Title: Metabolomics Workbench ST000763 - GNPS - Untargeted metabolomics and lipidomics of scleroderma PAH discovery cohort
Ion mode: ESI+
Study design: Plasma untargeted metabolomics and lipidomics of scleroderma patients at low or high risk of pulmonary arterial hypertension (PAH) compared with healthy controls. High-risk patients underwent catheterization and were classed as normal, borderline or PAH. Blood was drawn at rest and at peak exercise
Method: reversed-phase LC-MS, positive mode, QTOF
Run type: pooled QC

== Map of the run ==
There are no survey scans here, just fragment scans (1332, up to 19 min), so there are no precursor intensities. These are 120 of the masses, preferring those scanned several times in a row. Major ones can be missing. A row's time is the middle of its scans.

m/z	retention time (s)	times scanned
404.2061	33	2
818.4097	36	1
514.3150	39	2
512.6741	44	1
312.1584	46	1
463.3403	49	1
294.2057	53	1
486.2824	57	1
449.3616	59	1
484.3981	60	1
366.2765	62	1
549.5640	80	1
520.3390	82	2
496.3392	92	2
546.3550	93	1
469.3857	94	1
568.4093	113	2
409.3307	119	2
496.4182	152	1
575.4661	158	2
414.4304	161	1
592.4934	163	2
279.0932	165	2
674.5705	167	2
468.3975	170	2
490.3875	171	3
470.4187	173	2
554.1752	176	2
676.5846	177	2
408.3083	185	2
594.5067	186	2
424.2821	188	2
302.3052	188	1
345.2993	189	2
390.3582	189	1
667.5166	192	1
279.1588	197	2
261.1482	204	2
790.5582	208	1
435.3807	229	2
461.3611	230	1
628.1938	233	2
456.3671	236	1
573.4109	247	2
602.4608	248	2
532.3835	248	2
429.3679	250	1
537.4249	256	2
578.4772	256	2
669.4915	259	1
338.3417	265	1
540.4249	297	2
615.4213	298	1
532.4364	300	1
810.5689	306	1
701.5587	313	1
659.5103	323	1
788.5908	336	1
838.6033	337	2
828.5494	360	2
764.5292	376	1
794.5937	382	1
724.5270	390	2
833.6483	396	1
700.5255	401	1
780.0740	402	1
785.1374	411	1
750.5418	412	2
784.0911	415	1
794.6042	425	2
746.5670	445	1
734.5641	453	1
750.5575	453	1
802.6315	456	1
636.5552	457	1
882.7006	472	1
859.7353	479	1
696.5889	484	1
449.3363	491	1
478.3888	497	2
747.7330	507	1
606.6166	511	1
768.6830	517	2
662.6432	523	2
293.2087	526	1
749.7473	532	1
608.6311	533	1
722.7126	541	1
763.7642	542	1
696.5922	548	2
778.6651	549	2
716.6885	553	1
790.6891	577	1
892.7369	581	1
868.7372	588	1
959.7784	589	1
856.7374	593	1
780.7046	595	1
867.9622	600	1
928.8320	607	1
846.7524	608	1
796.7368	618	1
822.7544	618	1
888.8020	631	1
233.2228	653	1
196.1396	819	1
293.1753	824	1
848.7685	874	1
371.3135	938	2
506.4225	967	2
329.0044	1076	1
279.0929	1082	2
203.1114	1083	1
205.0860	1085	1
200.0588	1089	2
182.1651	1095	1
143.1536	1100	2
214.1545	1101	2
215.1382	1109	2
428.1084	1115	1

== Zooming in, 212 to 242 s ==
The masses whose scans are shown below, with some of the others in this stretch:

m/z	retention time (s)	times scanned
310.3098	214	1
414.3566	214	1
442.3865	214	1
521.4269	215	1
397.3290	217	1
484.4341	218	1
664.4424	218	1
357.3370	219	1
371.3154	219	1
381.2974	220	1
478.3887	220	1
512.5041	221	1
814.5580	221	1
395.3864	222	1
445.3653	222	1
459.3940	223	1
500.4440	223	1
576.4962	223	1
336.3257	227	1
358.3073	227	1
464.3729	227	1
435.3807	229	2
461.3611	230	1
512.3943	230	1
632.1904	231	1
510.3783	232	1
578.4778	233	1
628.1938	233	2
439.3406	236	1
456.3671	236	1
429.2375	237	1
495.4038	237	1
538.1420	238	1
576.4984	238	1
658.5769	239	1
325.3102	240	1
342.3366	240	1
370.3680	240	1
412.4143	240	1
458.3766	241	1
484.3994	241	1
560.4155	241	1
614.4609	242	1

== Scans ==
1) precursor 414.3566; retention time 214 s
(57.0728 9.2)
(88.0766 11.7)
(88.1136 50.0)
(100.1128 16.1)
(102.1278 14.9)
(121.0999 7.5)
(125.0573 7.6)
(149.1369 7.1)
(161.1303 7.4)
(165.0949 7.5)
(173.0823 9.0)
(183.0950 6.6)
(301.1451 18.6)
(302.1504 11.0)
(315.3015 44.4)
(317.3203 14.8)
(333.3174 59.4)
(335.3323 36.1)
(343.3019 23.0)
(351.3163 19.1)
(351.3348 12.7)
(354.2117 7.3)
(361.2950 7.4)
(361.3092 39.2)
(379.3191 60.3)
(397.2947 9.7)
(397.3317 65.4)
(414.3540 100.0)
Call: Neutral losses: NH3 to 397.3317. Ion formula C24H48NO4+; adduct and structure open. This scan alone may not settle the call.

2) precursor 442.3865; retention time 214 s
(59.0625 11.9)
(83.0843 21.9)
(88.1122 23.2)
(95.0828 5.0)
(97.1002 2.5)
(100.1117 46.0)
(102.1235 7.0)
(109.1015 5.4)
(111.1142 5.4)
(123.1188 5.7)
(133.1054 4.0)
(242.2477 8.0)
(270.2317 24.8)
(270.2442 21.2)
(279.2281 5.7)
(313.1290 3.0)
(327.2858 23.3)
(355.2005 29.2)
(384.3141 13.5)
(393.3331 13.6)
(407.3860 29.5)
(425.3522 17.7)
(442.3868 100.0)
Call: Low-mass fragments fit 109.1015 C8H13+, 100.1117 C6H14N+, 88.1122 C5H14N+.

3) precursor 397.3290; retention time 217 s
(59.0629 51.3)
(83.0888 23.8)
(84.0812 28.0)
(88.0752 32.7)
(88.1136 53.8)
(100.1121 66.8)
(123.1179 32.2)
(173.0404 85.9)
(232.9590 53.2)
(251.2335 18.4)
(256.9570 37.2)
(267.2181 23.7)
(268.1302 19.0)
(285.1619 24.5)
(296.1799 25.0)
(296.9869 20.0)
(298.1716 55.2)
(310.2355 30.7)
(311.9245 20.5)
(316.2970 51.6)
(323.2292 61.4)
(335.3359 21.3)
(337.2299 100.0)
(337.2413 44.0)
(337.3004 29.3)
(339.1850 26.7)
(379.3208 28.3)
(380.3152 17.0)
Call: Neutral losses: H2O to 379.3208. Low-mass fragments fit 123.1179 C9H15+, 100.1121 C6H14N+, 88.0752 C4H10NO+, 84.0812 C5H10N+. Possible markers: 84.0812 (lysine or pipecolate immonium).

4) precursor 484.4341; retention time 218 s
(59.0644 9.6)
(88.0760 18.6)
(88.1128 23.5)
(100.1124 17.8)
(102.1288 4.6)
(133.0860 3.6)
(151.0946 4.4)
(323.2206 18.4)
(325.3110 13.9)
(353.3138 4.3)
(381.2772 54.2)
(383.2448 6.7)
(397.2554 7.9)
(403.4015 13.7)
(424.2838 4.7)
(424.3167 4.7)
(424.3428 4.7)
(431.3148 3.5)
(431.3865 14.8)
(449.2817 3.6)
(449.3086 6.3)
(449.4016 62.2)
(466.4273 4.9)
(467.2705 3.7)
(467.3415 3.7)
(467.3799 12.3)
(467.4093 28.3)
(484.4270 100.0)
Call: Neutral losses: NH3 to 467.4093. Low-mass fragments fit 102.1288 C6H16N+, 100.1124 C6H14N+, 88.1128 C5H14N+, 88.0760 C4H10NO+.

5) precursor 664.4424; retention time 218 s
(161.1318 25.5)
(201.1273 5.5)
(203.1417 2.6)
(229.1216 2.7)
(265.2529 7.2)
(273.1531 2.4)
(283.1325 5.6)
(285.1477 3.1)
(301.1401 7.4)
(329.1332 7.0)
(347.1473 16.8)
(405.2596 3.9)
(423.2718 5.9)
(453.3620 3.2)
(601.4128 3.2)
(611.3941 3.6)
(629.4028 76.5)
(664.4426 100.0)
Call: Assigned ions: 629.4028 C37H57O8+, 329.1332 C26H17+, 283.1325 C18H19O3+, 265.2529 C18H33O+. Best ion formula, uncertain: C37H62NO9+.

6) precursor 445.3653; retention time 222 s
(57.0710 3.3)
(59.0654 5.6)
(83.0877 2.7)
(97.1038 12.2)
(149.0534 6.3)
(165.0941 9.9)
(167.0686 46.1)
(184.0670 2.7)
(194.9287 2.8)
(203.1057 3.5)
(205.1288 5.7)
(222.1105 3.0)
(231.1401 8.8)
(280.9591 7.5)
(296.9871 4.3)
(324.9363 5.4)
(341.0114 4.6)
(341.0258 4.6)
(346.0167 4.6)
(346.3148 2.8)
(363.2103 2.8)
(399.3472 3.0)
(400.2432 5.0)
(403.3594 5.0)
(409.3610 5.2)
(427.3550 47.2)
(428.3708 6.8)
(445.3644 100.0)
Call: Neutral losses: H2O to 427.3550. Low-mass fragments fit 57.0710 C4H9+. Tentative formulas, best first: C27H50NaO3+ 0.12.

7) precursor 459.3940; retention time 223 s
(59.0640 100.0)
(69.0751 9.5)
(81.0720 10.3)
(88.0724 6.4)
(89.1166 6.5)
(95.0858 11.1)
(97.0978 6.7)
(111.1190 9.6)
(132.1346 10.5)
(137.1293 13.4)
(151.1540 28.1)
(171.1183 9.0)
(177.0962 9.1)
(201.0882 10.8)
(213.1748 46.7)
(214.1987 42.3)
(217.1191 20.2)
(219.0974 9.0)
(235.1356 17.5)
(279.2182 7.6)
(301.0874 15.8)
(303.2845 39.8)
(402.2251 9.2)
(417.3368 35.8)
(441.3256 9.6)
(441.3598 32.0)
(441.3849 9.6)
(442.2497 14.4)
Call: Low-mass fragments fit 95.0858 C7H11+.

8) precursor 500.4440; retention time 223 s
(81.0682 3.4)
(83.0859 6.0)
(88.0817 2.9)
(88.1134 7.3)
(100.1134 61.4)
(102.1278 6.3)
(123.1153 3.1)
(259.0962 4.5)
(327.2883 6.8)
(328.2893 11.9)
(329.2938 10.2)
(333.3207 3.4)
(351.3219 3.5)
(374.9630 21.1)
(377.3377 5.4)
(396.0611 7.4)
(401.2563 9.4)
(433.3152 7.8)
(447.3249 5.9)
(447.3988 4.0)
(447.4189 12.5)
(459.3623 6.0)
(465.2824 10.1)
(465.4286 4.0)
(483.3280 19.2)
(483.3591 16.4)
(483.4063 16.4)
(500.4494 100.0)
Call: Low-mass fragments fit 102.1278 C6H16N+, 83.0859 C6H11+.

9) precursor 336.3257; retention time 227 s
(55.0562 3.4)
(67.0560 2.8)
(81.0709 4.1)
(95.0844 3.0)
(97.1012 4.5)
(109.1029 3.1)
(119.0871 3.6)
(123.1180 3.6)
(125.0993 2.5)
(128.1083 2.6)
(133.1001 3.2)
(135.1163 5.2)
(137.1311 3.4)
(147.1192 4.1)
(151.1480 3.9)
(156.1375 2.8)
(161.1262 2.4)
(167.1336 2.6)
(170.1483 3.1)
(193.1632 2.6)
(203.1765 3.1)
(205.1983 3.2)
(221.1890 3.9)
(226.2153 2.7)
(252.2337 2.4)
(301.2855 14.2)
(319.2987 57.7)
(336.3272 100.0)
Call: Fragments: 319.2987 C22H39O+, 135.1163 C10H15+, 97.1012 C7H13+. Best ion formula, uncertain: C22H42NO+.

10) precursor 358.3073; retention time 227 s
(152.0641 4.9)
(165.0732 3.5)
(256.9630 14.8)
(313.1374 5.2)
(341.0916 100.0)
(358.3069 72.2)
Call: Ion formula C22H41NNaO+; adduct and structure open. This ion alone may not settle the call. Some main peaks are unassigned, so the spectrum may be mixed.

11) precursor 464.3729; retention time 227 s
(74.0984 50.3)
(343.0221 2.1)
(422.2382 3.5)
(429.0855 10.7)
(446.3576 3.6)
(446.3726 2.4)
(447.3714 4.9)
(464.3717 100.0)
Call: Best ion formula, uncertain: C28H50NO4+. This scan alone may not settle the call.

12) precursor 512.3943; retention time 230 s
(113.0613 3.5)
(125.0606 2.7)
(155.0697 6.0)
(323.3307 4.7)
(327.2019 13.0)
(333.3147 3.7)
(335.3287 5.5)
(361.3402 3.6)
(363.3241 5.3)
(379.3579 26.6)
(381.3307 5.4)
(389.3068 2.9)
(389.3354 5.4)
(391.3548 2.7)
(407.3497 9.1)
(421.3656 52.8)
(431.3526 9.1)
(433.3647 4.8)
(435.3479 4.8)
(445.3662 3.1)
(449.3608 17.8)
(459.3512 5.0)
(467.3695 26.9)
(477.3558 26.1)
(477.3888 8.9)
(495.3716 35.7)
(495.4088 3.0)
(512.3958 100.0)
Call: Neutral losses: NH3 to 495.3716. Low-mass fragments fit 125.0606 C7H9O2+.

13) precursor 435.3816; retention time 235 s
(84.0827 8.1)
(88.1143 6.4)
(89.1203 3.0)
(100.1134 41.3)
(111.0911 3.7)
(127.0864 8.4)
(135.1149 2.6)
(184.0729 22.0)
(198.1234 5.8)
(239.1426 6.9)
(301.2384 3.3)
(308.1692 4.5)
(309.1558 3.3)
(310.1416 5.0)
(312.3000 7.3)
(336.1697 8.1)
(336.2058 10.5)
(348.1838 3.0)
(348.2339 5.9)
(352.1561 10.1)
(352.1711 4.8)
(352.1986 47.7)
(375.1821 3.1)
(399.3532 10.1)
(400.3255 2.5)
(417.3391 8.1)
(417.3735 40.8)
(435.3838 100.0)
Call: Neutral losses: H2O to 417.3735. Low-mass fragments fit 111.0911 C6H11N2+.

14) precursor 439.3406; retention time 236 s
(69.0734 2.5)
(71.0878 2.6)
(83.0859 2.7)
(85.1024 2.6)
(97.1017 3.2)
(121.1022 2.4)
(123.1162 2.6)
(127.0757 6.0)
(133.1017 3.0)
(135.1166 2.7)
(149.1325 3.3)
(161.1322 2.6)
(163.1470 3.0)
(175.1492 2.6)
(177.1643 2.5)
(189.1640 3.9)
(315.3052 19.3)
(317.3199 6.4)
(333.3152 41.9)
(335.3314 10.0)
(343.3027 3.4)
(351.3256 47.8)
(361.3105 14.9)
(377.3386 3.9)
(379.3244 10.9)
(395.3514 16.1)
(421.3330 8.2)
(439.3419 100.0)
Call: Fragments: 395.3514 C25H47O3+, 351.3256 C23H43O2+, 333.3152 C23H41O+, 315.3052 C23H39+. Ion formula C26H47O5+; adduct and structure open.

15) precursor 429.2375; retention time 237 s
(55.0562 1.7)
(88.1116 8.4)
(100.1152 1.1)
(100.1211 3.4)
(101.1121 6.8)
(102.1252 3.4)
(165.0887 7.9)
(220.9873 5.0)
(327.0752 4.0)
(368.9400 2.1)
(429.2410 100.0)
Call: Likely siloxane background ion. This scan alone may not settle the call.

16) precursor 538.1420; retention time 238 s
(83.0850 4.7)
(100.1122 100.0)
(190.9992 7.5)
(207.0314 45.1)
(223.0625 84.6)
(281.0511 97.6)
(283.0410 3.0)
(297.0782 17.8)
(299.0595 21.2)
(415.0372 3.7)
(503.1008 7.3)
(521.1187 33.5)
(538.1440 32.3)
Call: Neutral losses: NH3 to 521.1187. Low-mass fragments fit 100.1122 C6H14N+.

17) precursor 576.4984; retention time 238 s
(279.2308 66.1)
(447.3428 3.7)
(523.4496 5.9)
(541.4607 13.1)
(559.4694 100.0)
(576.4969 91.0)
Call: Peaks explained: 541.4607 C36H61O3+, 279.2308 C18H31O2+. C36H66NO4+; most likely C36H62O4 as [M+NH4]+. No structure assigned.

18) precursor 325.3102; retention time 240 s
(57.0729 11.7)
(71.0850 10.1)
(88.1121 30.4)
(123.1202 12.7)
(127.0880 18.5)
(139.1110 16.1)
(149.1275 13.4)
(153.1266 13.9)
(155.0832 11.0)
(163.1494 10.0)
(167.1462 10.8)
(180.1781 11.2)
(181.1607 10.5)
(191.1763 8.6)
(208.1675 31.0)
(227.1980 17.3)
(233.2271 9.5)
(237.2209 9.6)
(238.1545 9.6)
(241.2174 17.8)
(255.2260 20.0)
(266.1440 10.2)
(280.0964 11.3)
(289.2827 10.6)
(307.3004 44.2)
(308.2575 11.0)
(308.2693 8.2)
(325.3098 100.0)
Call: Neutral losses: H2O to 307.3004. Peaks explained: 307.3004 C21H39O+, 241.2174 C15H29O2+, 163.1494 C12H19+, 71.0850 C5H11+. Best ion formula, uncertain: C21H41O2+.

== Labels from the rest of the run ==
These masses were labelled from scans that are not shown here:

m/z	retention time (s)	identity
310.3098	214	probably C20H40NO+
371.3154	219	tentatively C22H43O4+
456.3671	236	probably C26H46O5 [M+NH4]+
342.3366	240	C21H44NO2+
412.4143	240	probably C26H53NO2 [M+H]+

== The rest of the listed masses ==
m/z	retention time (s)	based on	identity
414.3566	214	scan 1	probably C24H48NO4+
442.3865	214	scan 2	not assigned
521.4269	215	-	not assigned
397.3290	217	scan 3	not assigned
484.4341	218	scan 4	not assigned
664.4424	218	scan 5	tentatively C37H62NO9+
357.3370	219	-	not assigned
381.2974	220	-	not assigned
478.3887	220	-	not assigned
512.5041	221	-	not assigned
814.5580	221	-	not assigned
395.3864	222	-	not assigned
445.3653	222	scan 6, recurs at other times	not assigned (perhaps background, or a peak's tail)
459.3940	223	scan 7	not assigned
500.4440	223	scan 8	not assigned
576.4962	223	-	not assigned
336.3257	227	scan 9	tentatively C22H42NO+
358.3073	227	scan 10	probably C22H41NNaO+ (the spectrum may be mixed)
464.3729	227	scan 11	tentatively C28H50NO4+
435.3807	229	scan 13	not assigned
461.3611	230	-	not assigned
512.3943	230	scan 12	not assigned
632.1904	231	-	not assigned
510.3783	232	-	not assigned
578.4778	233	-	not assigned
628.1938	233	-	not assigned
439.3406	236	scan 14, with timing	probably [M+H]+ of the molecule that gives 456.3671 (C26H46O5)
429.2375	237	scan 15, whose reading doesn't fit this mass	not assigned
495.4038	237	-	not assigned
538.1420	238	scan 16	not assigned
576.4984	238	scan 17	probably C36H62O4 [M+NH4]+
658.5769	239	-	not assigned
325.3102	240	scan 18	tentatively C21H41O2+
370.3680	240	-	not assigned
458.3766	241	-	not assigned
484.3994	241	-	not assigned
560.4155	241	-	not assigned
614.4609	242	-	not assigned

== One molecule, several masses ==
- At 236 s, 2 masses probably come from one molecule, C26H46O5: 456.3671 [M+NH4]+ and 439.3406 [M+H]+.